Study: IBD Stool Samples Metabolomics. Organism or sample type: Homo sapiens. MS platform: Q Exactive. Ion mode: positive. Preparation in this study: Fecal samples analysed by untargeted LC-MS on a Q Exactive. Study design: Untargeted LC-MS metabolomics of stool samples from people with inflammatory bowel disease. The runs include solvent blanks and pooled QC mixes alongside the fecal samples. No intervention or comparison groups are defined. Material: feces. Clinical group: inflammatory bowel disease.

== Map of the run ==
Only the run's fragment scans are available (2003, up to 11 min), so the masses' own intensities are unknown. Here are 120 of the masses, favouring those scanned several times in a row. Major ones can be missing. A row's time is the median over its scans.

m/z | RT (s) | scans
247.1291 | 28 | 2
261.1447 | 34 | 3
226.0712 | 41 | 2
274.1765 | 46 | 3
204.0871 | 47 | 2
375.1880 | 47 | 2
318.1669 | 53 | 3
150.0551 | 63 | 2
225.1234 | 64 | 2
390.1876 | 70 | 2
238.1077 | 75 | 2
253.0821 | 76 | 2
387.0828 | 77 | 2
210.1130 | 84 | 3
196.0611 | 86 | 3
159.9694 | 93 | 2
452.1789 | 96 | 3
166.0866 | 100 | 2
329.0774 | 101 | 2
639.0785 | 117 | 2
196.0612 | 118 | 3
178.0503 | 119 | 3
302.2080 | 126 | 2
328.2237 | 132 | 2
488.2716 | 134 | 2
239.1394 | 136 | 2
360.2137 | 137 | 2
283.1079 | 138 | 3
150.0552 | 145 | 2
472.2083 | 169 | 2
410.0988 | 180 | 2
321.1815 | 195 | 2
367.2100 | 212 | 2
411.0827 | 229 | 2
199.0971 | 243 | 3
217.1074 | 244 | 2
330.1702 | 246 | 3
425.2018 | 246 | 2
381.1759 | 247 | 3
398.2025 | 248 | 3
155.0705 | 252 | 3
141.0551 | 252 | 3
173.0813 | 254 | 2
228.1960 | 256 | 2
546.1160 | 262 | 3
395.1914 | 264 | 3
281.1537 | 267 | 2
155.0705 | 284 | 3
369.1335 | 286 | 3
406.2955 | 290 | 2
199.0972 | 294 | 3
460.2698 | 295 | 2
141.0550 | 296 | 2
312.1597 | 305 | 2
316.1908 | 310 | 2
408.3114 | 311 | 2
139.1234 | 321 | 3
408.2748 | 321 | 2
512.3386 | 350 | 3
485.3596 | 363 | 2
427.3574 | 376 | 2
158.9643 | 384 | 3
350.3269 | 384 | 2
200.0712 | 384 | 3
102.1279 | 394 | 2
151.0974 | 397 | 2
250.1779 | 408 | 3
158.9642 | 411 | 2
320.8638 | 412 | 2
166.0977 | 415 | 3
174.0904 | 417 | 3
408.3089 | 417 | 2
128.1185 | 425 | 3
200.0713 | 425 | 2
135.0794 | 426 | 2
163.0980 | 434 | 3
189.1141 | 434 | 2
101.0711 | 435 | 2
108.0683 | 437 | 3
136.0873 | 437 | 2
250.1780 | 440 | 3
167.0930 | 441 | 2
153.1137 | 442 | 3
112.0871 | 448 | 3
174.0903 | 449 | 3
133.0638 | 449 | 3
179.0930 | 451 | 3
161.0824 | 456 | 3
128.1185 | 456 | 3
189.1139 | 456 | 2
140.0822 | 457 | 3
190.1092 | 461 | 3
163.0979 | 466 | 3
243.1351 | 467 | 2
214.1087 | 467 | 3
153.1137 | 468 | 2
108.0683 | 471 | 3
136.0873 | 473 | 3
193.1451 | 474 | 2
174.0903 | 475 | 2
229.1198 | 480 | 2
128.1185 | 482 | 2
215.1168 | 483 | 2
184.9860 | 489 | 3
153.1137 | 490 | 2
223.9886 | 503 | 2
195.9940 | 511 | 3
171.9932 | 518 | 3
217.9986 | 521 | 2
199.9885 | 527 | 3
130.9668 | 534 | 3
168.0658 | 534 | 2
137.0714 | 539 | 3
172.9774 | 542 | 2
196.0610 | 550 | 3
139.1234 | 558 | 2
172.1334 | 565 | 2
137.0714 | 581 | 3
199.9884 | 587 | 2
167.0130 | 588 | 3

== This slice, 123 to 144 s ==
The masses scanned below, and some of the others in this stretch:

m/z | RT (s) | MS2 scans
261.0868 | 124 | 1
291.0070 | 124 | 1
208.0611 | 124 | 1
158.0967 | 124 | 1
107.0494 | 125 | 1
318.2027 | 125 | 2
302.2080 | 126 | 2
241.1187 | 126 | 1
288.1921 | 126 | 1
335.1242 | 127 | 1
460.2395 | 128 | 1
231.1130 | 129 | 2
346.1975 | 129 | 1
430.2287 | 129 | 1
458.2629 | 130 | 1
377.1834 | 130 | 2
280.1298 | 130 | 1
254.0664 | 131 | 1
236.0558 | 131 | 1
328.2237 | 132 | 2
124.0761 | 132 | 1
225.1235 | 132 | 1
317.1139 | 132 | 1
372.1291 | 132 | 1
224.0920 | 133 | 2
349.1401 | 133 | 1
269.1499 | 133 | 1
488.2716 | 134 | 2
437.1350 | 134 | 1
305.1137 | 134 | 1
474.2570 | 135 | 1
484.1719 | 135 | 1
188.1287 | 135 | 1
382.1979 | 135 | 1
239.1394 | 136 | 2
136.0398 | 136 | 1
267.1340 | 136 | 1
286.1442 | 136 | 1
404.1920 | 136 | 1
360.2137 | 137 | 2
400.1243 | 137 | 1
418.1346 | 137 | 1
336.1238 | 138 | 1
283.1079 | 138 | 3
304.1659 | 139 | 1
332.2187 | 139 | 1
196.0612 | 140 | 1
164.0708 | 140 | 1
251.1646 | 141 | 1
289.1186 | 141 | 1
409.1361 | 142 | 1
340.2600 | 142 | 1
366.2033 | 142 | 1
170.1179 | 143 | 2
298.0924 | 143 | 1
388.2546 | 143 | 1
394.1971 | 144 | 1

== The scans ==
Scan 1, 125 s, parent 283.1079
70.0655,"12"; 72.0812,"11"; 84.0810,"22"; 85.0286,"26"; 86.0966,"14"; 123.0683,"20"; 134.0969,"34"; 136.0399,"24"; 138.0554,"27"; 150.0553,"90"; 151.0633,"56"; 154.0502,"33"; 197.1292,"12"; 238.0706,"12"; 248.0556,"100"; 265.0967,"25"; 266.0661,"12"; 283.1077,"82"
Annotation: Likely formula C16H14N2O3 ([M+H]+, ion C16H15N2O3+). (p = 0.86).
Peak formulas, by exact mass: 70.0655 C4H8N+ | 85.0286 C4H5O2+ | 123.0683 C7H9NO+• | 136.0399 C7H6NO2+ | 138.0554 C7H8NO2+ | 150.0553 C8H8NO2+ | 151.0633 C8H9NO2+• | 154.0502 C7H8NO3+ | 283.1077 C16H15N2O3+ precursor

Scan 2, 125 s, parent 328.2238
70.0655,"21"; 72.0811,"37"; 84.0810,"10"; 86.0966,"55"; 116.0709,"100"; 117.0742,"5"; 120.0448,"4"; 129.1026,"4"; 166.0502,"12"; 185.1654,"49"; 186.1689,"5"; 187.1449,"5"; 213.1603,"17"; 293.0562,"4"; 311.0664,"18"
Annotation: Likely formula C16H29N3O4 ([M+H]+, ion C16H30N3O4+). (p = 0.97). Likely class: Carboxylic acids and derivatives.
Ranked candidates for C16H29N3O4 [M+H]+: Ile-Val-Pro, CCC(C)C(N)C(=O)NC(C(=O)N1CCCC1C(=O)O)C(C)C: 10% | Val-Ile-Pro, CCC(C)C(NC(=O)C(N)C(C)C)C(=O)N1CCCC1C(=O)O: 8% | Leu-Val-Pro, CC(C)CC(N)C(=O)NC(C(=O)N1CCCC1C(=O)O)C(C)C: 6% | Val-Leu-Pro, CC(C)CC(NC(=O)C(N)C(C)C)C(=O)N1CCCC1C(=O)O: 4% | not listed: 72%
Peak formulas, by exact mass: 70.0655 C4H8N+ | 72.0811 C4H10N+ | 84.0810 C5H10N+ | 86.0966 C5H12N+ | 116.0709 C5H10NO2+ | 120.0448 C7H6NO+ | 129.1026 C6H13N2O+ | 166.0502 C8H8NO3+ | 185.1654 C10H21N2O+ | 187.1449 C9H19N2O2+ | 213.1603 C11H21N2O2+

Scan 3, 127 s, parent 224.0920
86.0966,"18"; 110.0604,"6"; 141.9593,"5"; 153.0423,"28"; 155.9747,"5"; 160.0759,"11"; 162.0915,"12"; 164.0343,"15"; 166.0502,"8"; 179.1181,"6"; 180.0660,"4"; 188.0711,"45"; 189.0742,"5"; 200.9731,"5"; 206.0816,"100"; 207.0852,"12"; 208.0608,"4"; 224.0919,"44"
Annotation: Likely formula C11H13NO4 ([M+H]+, ion C11H14NO4+). (p = 0.84).
Peak formulas, by exact mass: 110.0604 C6H8NO+ | 153.0423 C7H7NO3+• | 160.0759 C10H10NO+ (CH2O2 + H2O lost) | 162.0915 C10H12NO+ (CH2O3 lost) | 164.0343 C8H6NO3+ (C3H8O lost) | 166.0502 C8H8NO3+ (C3H6O lost) | 180.0660 C9H10NO3+ (C2H4O lost) | 188.0711 C11H10NO2+ (2 H2O lost) | 206.0816 C11H12NO3+ (H2O lost) | 208.0608 C10H10NO4+ (CH4 lost) | 224.0919 C11H14NO4+ precursor

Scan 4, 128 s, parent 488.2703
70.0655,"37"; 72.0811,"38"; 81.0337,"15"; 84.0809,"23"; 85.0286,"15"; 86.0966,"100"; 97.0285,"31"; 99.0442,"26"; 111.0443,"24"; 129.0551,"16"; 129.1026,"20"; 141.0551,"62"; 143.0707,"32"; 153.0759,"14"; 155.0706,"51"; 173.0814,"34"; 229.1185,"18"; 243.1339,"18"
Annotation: The ion is C20H42NO12+. (p = 0.97). Likely class: Organooxygen compounds.
Peak formulas, by exact mass: 81.0337 C5H5O+ | 85.0286 C4H5O2+ | 97.0285 C5H5O2+ | 99.0442 C5H7O2+ | 111.0443 C6H7O2+ | 129.0551 C6H9O3+ | 141.0551 C7H9O3+ | 143.0707 C7H11O3+ | 153.0759 C5H13O5+ | 155.0706 C8H11O3+ | 173.0814 C8H13O4+

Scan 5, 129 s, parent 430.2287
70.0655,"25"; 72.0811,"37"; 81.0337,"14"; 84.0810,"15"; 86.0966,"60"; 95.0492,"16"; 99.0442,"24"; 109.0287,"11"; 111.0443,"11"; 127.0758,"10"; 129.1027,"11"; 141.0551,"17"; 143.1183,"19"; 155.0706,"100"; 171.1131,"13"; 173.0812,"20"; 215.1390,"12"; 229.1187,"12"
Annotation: The ion is C17H36NO11+. (p = 0.97). Likely class: Organooxygen compounds.
Peak formulas, by exact mass: 81.0337 C5H5O+ | 95.0492 C6H7O+ | 99.0442 C5H7O2+ | 109.0287 C6H5O2+ | 111.0443 C6H7O2+ | 127.0758 C7H11O2+ | 141.0551 C7H9O3+ | 155.0706 C8H11O3+ | 173.0812 C8H13O4+

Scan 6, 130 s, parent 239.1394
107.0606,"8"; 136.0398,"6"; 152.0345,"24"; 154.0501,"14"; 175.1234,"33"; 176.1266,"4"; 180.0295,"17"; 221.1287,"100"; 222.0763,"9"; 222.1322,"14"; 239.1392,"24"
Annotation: Likely formula C12H18N2O3 ([M+H]+, ion C12H19N2O3+). (p = 0.94).
Peak formulas, by exact mass: 107.0606 C6H7N2+ | 136.0398 C7H6NO2+ | 152.0345 C7H6NO3+ (C5H13N lost) | 154.0501 C7H8NO3+ (C5H11N lost) | 175.1234 C11H15N2+ (CH2O2 + H2O lost) | 221.1287 C12H17N2O2+ (H2O lost) | 239.1392 C12H19N2O3+ precursor

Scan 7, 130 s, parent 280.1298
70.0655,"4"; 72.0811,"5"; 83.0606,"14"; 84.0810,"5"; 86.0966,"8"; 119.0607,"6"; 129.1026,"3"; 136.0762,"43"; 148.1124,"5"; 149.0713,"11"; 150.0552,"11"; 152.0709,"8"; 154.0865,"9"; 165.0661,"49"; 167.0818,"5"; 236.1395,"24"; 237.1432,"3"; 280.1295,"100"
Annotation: Level 4: C13H17N3O4 | [M+H]+.
Peak formulas, by exact mass: 70.0655 C4H8N+ | 72.0811 C4H10N+ | 83.0606 C4H7N2+ | 84.0810 C5H10N+ | 86.0966 C5H12N+ | 119.0607 C7H7N2+ | 129.1026 C6H13N2O+ | 136.0762 C8H10NO+ | 148.1124 C10H14N+ | 149.0713 C8H9N2O+ | 150.0552 C8H8NO2+ | 152.0709 C8H10NO2+ | 154.0865 C8H12NO2+ | 165.0661 C8H9N2O2+ | 167.0818 C8H11N2O2+ | 236.1395 C12H18N3O2+ (CO2 lost) | 280.1295 C13H18N3O4+ precursor

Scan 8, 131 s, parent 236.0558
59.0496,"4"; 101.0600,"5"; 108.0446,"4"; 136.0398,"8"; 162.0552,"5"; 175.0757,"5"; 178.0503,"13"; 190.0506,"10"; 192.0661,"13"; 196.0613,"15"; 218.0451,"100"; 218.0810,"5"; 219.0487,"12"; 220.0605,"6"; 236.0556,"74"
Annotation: The ion is C11H10NO5+. (p = 1.00).
Peak formulas, by exact mass: 108.0446 C6H6NO+ | 136.0398 C7H6NO2+ | 162.0552 C9H8NO2+ (C2H2O3 lost) | 178.0503 C9H8NO3+ (C2H2O2 lost) | 190.0506 C10H8NO3+ (CH2O2 lost) | 192.0661 C10H10NO3+ (CO2 lost) | 218.0451 C11H8NO4+ (H2O lost) | 236.0556 C11H10NO5+ precursor

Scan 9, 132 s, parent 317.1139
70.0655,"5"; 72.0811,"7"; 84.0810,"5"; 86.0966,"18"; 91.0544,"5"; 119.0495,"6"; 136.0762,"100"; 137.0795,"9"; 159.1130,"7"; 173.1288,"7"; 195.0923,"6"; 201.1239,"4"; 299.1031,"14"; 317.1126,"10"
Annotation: The ion is C16H17N2O5+. (p = 0.96). Likely class: Carboxylic acids and derivatives.
Peak formulas, by exact mass: 70.0655 C4H8N+ | 72.0811 C4H10N+ | 84.0810 C5H10N+ | 91.0544 C7H7+ | 119.0495 C8H7O+ | 136.0762 C8H10NO+ | 195.0923 C13H11N2+ | 299.1031 C16H15N2O4+ (H2O lost) | 317.1126 C16H17N2O5+ precursor

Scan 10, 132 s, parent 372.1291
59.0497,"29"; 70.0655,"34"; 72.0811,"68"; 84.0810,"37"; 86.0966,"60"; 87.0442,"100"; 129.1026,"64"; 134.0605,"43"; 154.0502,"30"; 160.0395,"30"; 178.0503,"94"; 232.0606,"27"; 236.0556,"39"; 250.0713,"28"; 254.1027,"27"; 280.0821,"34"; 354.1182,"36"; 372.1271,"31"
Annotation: Likely formula C16H21NO9 ([M+H]+, ion C16H22NO9+). (p = 0.93).
Peak formulas, by exact mass: 59.0497 C3H7O+ | 70.0655 C4H8N+ | 72.0811 C4H10N+ | 84.0810 C5H10N+ | 86.0966 C5H12N+ | 87.0442 C4H7O2+ | 134.0605 C8H8NO+ | 154.0502 C7H8NO3+ | 160.0395 C9H6NO2+ | 178.0503 C9H8NO3+ | 236.0556 C11H10NO5+ | 250.0713 C12H12NO5+ | 254.1027 C12H16NO5+ | 280.0821 C13H14NO6+ (C3H8O3 lost) | 354.1182 C16H20NO8+ (H2O lost) | 372.1271 C16H22NO9+ precursor

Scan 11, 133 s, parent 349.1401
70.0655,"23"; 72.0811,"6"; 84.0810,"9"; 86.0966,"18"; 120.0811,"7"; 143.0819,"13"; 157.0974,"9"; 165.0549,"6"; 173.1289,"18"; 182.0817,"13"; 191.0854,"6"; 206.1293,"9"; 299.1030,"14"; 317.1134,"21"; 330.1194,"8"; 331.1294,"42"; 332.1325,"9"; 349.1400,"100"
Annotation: Likely formula C17H20N2O6 ([M+H]+, ion C17H21N2O6+). (p = 0.78).
Ranked candidates for C17H20N2O6 [M+H]+: COC(=O)C1=C(C)NC(C)=C(C(=O)OC)C1c1cccc(N(O)O)c1: 15% | COC(=O)C1=C(C)NC(C)=C(C(=O)OC)C1c1ccccc1[NH+]([O-])O: 4% | not listed: 81%
Peak formulas, by exact mass: 70.0655 C4H8N+ | 72.0811 C4H10N+ | 84.0810 C5H10N+ | 86.0966 C5H12N+ | 120.0811 C8H10N+ | 143.0819 C6H11N2O2+ | 157.0974 C7H13N2O2+ | 165.0549 C9H9O3+ | 182.0817 C9H12NO3+ | 191.0854 C15H11+ | 299.1030 C16H15N2O4+ | 317.1134 C16H17N2O5+ (CH4O lost) | 331.1294 C17H19N2O5+ (H2O lost) | 349.1400 C17H21N2O6+ precursor

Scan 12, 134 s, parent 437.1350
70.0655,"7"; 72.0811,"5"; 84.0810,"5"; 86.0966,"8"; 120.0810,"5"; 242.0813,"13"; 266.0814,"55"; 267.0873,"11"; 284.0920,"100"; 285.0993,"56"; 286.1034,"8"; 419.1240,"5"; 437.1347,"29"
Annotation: Likely formula C23H20N2O7 ([M+H]+, ion C23H21N2O7+). (p = 0.71). Likely class: Benzene and substituted derivatives.
Peak formulas, by exact mass: 70.0655 C4H8N+ | 72.0811 C4H10N+ | 84.0810 C5H10N+ | 86.0966 C5H12N+ | 120.0810 C8H10N+ | 242.0813 C14H12NO3+ | 266.0814 C16H12NO3+ | 284.0920 C16H14NO4+ | 285.0993 C16H15NO4+• | 419.1240 C23H19N2O6+ (H2O lost) | 437.1347 C23H21N2O7+ precursor

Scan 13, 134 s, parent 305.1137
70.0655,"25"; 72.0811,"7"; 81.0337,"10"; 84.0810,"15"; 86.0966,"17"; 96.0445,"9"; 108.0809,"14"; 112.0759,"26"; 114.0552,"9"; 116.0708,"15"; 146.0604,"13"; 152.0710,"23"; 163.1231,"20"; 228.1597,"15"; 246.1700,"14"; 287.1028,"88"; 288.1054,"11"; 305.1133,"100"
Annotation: Likely formula C15H16N2O5 ([M+H]+, ion C15H17N2O5+). (p = 0.76).
Peak formulas, by exact mass: 70.0655 C4H8N+ | 72.0811 C4H10N+ | 81.0337 C5H5O+ | 84.0810 C5H10N+ | 86.0966 C5H12N+ | 96.0445 C5H6NO+ | 108.0809 C7H10N+ | 112.0759 C6H10NO+ | 114.0552 C5H8NO2+ | 116.0708 C5H10NO2+ | 146.0604 C9H8NO+ | 152.0710 C8H10NO2+ | 287.1028 C15H15N2O4+ (H2O lost) | 305.1133 C15H17N2O5+ precursor

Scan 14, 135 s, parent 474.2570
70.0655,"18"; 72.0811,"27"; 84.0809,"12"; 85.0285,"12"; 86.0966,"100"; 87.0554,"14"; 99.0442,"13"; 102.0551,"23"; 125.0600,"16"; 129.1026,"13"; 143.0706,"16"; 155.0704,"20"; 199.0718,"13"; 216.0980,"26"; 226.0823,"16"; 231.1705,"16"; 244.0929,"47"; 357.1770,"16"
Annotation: Likely formula C20H35N5O8 ([M+H]+, ion C20H36N5O8+). (p = 0.95). Likely class: Polypeptides.
Ranked candidates for C20H35N5O8 [M+H]+: CC(C)CC(NC(=O)C(CCC(=O)O)NC(=O)C(N)CC(N)=O)C(=O)NC(C(=O)O)C(C)C (in silico): 10% | CCC(C)C(NC(=O)C(CCC(=O)O)NC(=O)C(N)CC(N)=O)C(=O)NC(C(=O)O)C(C)C (in silico): 3% | not listed: 87%
Peak formulas, by exact mass: 70.0655 C4H8N+ | 72.0811 C4H10N+ | 84.0809 C5H10N+ | 85.0285 C4H5O2+ | 86.0966 C5H12N+ | 87.0554 C3H7N2O+ | 99.0442 C5H7O2+ | 102.0551 C4H8NO2+ | 125.0600 C7H9O2+ | 129.1026 C6H13N2O+ | 143.0706 C7H11O3+ | 155.0704 C8H11O3+ | 199.0718 C8H11N2O4+ | 216.0980 C8H14N3O4+ | 226.0823 C9H12N3O4+ | 231.1705 C11H23N2O3+ | 244.0929 C9H14N3O5+ | 357.1770 C15H25N4O6+

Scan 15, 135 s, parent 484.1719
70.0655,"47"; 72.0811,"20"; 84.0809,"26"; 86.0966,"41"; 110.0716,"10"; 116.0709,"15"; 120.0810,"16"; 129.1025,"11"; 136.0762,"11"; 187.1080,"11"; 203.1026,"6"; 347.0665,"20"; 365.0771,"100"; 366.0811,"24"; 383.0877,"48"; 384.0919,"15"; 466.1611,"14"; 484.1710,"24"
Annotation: Neutral losses: H2O to 466.1611. Candidate ion formulas, none certain: C24H26N3O8+, score 0.74. The first would be C24H25N3O8 as [M+H]+. Assuming C24H26N3O8+: assigned product ions: 466.1611 C24H24N3O7+, 383.0877 C19H15N2O7+, 365.0771 C19H13N2O6+, 203.1026 C8H15N2O4+, 187.1080 C8H15N2O3+, 136.0762 C8H10NO+, 129.1025 C6H13N2O+, 120.0810 C8H10N+, 116.0709 C5H10NO2+, 110.0716 C5H8N3+, 86.0966 C5H12N+, 84.0809 C5H10N+, 72.0811 C4H10N+, 70.0655 C4H8N+.

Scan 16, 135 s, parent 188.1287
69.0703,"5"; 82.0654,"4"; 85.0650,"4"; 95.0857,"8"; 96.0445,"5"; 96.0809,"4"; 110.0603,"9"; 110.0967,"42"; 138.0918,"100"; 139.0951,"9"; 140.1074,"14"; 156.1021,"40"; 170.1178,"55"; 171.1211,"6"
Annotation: Likely formula C9H17NO3 ([M+H]+, ion C9H18NO3+). (p = 0.99).
Peak formulas, by exact mass: 69.0703 C5H9+ | 82.0654 C5H8N+ | 85.0650 C5H9O+ | 95.0857 C7H11+ (C2H7NO3 lost) | 96.0445 C5H6NO+ | 96.0809 C6H10N+ (C3H8O3 lost) | 110.0603 C6H8NO+ | 110.0967 C7H12N+ (C2H6O3 lost) | 138.0918 C8H12NO+ | 140.1074 C8H14NO+ (CH4O2 lost) | 156.1021 C8H14NO2+ (CH4O lost) | 170.1178 C9H16NO2+ (H2O lost)

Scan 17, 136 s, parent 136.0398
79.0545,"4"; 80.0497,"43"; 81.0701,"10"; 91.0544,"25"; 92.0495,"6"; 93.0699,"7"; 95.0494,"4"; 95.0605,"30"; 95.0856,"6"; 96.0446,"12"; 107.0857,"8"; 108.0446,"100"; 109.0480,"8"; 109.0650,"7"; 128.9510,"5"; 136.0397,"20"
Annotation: Likely 5-Aminosalicylic acid, Nc1ccc(O)c(C(=O)O)c1 or a close isomer (C7H7NO3, [M+H-H2O]+). (p = 0.71). Likely class: Benzene and substituted derivatives.
Ranked candidates for C7H7NO3 [M+H-H2O]+: 5-Aminosalicylic acid, Nc1ccc(O)c(C(=O)O)c1: 31% | 3-Hydroxyanthranilic acid, Nc1c(O)cccc1C(=O)O: 6% | 3-aminosalicylic acid, Nc1cccc(C(=O)O)c1O: 4% | not listed: 59%
Peak formulas, by exact mass: 80.0497 C5H6N+ (C2O2 lost) | 92.0495 C6H6N+ (CO2 lost) | 108.0446 C6H6NO+ (CO lost) | 136.0397 C7H6NO2+ precursor

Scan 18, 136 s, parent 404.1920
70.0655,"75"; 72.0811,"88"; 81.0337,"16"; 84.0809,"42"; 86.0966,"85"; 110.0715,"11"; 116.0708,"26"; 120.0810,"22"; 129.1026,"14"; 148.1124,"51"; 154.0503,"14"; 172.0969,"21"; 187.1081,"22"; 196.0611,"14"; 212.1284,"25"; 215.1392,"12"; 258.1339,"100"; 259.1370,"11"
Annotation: Best ion formula, uncertain: C18H30NO9+. (p = 0.59).
Peak formulas, by exact mass: 70.0655 C4H8N+ | 72.0811 C4H10N+ | 81.0337 C5H5O+ | 84.0809 C5H10N+ | 86.0966 C5H12N+ | 116.0708 C5H10NO2+ | 120.0810 C8H10N+ | 148.1124 C10H14N+ | 154.0503 C7H8NO3+ | 172.0969 C8H14NO3+ | 196.0611 C9H10NO4+ | 212.1284 C11H18NO3+ | 258.1339 C12H20NO5+

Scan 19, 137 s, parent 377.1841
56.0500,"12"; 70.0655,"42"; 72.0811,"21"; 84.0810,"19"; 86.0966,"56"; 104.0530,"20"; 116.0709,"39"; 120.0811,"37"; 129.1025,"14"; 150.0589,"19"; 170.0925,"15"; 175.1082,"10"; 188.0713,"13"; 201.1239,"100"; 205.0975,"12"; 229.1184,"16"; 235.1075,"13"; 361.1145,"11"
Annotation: By mass alone: 170.0925 C7H12N3O2+, 129.1025 C6H13N2O+, 120.0811 C8H10N+, 116.0709 C5H10NO2+, 86.0966 C5H12N+, 84.0810 C5H10N+, 72.0811 C4H10N+, 70.0655 C4H8N+, 56.0500 C3H6N+.

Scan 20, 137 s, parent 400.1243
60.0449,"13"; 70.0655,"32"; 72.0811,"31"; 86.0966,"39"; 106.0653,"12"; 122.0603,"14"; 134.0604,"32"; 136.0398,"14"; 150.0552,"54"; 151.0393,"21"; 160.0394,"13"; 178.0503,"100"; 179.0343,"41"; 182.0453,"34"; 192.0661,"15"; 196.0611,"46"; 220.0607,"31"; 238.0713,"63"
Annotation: The ion is C17H22NO10+. (p = 1.00).
Peak formulas, by exact mass: 60.0449 C2H6NO+ | 70.0655 C4H8N+ | 72.0811 C4H10N+ | 86.0966 C5H12N+ | 106.0653 C7H8N+ | 122.0603 C7H8NO+ | 134.0604 C8H8NO+ | 136.0398 C7H6NO2+ | 150.0552 C8H8NO2+ | 151.0393 C8H7O3+ | 160.0394 C9H6NO2+ | 178.0503 C9H8NO3+ | 179.0343 C9H7O4+ | 182.0453 C8H8NO4+ | 192.0661 C10H10NO3+ | 196.0611 C9H10NO4+ | 220.0607 C11H10NO4+ | 238.0713 C11H12NO5+

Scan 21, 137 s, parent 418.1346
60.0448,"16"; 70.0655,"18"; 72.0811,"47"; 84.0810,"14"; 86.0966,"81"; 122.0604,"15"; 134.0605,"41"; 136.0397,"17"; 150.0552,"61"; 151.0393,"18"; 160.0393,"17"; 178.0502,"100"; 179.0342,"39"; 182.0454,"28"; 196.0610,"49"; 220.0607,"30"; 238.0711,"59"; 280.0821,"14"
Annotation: The ion is C17H24NO11+. (p = 1.00).
Peak formulas, by exact mass: 60.0448 C2H6NO+ | 70.0655 C4H8N+ | 72.0811 C4H10N+ | 84.0810 C5H10N+ | 86.0966 C5H12N+ | 122.0604 C7H8NO+ | 134.0605 C8H8NO+ | 136.0397 C7H6NO2+ | 150.0552 C8H8NO2+ | 151.0393 C8H7O3+ | 160.0393 C9H6NO2+ | 178.0502 C9H8NO3+ | 179.0342 C9H7O4+ | 182.0454 C8H8NO4+ | 196.0610 C9H10NO4+ | 220.0607 C11H10NO4+ | 238.0711 C11H12NO5+ | 280.0821 C13H14NO6+

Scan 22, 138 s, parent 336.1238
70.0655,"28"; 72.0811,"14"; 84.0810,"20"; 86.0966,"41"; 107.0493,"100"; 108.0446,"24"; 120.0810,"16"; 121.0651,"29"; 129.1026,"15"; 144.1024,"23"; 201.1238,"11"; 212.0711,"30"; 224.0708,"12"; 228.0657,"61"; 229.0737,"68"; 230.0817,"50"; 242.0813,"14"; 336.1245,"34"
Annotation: Best ion formula, uncertain: C20H18NO4+. (p = 0.57).
Peak formulas, by exact mass: 70.0655 C4H8N+ | 72.0811 C4H10N+ | 84.0810 C5H10N+ | 107.0493 C7H7O+ | 108.0446 C6H6NO+ | 120.0810 C8H10N+ | 121.0651 C8H9O+ | 212.0711 C13H10NO2+ | 224.0708 C14H10NO2+ | 228.0657 C13H10NO3+ | 229.0737 C13H11NO3+• | 230.0817 C13H12NO3+ | 242.0813 C14H12NO3+ (C6H6O lost) | 336.1245 C20H18NO4+ precursor

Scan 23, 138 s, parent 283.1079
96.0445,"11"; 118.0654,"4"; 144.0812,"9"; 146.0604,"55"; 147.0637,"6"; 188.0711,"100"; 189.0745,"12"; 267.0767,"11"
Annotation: The ion is C16H15N2O3+. A better scan would help confirm this. (p = 0.92).
Peak formulas, by exact mass: 96.0445 C5H6NO+ | 118.0654 C8H8N+ | 144.0812 C10H10N+ | 146.0604 C9H8NO+ | 188.0711 C11H10NO2+ (C5H5NO lost) | 267.0767 C15H11N2O3+ (CH4 lost)

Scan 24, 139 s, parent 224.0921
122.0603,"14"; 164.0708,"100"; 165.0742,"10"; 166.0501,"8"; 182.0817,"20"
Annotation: The ion is C11H14NO4+. (p = 1.00). Likely class: Phenylpropanoic acids.
Peak formulas, by exact mass: 122.0603 C7H8NO+ | 164.0708 C9H10NO2+ (C2H4O2 lost) | 166.0501 C8H8NO3+ (C3H6O lost) | 182.0817 C9H12NO3+ (C2H2O lost)

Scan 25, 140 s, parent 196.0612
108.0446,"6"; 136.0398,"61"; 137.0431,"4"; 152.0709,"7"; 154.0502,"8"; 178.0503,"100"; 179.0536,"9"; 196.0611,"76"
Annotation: The ion is C9H10NO4+. (p = 1.00).
Peak formulas, by exact mass: 108.0446 C6H6NO+ (C3H4O3 lost) | 136.0398 C7H6NO2+ (C2H4O2 lost) | 152.0709 C8H10NO2+ (CO2 lost) | 154.0502 C7H8NO3+ (C2H2O lost) | 178.0503 C9H8NO3+ (H2O lost) | 196.0611 C9H10NO4+ precursor

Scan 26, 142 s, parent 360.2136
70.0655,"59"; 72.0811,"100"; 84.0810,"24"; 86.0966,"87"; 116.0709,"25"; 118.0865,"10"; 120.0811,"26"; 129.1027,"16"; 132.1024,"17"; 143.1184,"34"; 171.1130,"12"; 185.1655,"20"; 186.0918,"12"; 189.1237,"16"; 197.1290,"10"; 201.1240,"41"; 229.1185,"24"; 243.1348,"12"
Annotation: Likely formula C16H29N3O6 ([M+H]+, ion C16H30N3O6+). (p = 0.96).
Ranked candidates for C16H29N3O6 [M+H]+: Val-Glu-Ile, CCC(C)C(NC(=O)C(CCC(=O)O)NC(=O)C(N)C(C)C)C(=O)O: 7% | Glu-Val-Ile, CCC(C)C(NC(=O)C(NC(=O)C(N)CCC(=O)O)C(C)C)C(=O)O: 3% | not listed: 90%
Peak formulas, by exact mass: 70.0655 C4H8N+ | 72.0811 C4H10N+ | 84.0810 C5H10N+ | 86.0966 C5H12N+ | 116.0709 C5H10NO2+ | 118.0865 C5H12NO2+ | 120.0811 C8H10N+ | 129.1027 C6H13N2O+ | 132.1024 C6H14NO2+ | 143.1184 C7H15N2O+ | 171.1130 C8H15N2O2+ | 185.1655 C10H21N2O+ | 186.0918 C12H12NO+ | 189.1237 C8H17N2O3+ | 197.1290 C10H17N2O2+ | 201.1240 C9H17N2O3+ | 229.1185 C10H17N2O4+ | 243.1348 C11H19N2O4+

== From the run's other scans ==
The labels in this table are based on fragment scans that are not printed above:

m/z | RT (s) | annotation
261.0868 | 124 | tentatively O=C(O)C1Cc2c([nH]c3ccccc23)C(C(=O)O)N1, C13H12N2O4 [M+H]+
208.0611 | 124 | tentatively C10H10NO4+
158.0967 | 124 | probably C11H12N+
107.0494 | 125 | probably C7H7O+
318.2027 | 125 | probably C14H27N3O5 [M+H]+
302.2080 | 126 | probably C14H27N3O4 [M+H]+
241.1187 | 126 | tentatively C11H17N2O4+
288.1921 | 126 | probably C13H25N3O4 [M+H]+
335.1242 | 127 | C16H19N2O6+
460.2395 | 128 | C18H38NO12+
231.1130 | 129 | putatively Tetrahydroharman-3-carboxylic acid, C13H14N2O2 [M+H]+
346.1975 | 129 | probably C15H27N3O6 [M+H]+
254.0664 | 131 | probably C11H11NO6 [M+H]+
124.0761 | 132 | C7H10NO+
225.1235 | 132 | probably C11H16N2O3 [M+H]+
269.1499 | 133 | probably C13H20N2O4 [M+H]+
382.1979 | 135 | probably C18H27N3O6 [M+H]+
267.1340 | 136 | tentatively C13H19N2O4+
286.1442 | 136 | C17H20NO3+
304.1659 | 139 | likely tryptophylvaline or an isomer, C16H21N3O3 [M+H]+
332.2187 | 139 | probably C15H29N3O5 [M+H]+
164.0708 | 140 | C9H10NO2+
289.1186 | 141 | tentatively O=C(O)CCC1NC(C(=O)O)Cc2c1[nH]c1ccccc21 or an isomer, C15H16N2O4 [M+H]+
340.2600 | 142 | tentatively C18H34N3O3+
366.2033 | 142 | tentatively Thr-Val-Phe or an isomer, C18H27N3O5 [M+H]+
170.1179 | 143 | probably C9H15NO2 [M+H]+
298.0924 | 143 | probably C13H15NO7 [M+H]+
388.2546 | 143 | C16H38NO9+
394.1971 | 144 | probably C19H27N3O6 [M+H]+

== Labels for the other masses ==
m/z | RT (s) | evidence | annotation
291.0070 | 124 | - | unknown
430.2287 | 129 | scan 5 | C17H36NO11+
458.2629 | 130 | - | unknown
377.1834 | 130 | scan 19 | unknown
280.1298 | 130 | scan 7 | probably C13H17N3O4 [M+H]+
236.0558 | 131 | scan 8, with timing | probably [M+H-H2O]+ of the molecule that gives 254.0664 (C11H11NO6)
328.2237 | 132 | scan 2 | probably C16H29N3O4 [M+H]+
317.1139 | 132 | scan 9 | C16H17N2O5+
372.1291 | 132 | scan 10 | probably C16H21NO9 [M+H]+
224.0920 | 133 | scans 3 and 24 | probably C11H13NO4 [M+H]+
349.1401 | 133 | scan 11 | probably C17H20N2O6 [M+H]+
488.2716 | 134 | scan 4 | C20H42NO12+
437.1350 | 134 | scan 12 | probably C23H20N2O7 [M+H]+
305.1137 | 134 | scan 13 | probably C15H16N2O5 [M+H]+
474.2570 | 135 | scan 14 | probably C20H35N5O8 [M+H]+
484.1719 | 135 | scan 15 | unknown
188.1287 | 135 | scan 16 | probably C9H17NO3 [M+H]+
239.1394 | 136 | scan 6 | probably C12H18N2O3 [M+H]+
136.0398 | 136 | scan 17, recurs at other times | likely 5-Aminosalicylic acid or an isomer, C7H7NO3 [M+H-H2O]+ (perhaps background, or a peak's tail)
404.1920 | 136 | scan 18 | tentatively C18H30NO9+
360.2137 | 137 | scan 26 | probably C16H29N3O6 [M+H]+
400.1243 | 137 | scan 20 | C17H22NO10+
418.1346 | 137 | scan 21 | C17H24NO11+
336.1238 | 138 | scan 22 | tentatively C20H18NO4+
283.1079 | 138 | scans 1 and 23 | probably C16H14N2O3 [M+H]+
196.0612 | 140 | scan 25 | C9H10NO4+
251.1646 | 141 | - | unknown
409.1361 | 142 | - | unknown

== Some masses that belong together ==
- At 131 s, 2 masses probably come from one molecule, C11H11NO6: 254.0664 [M+H]+ and 236.0558 [M+H-H2O]+.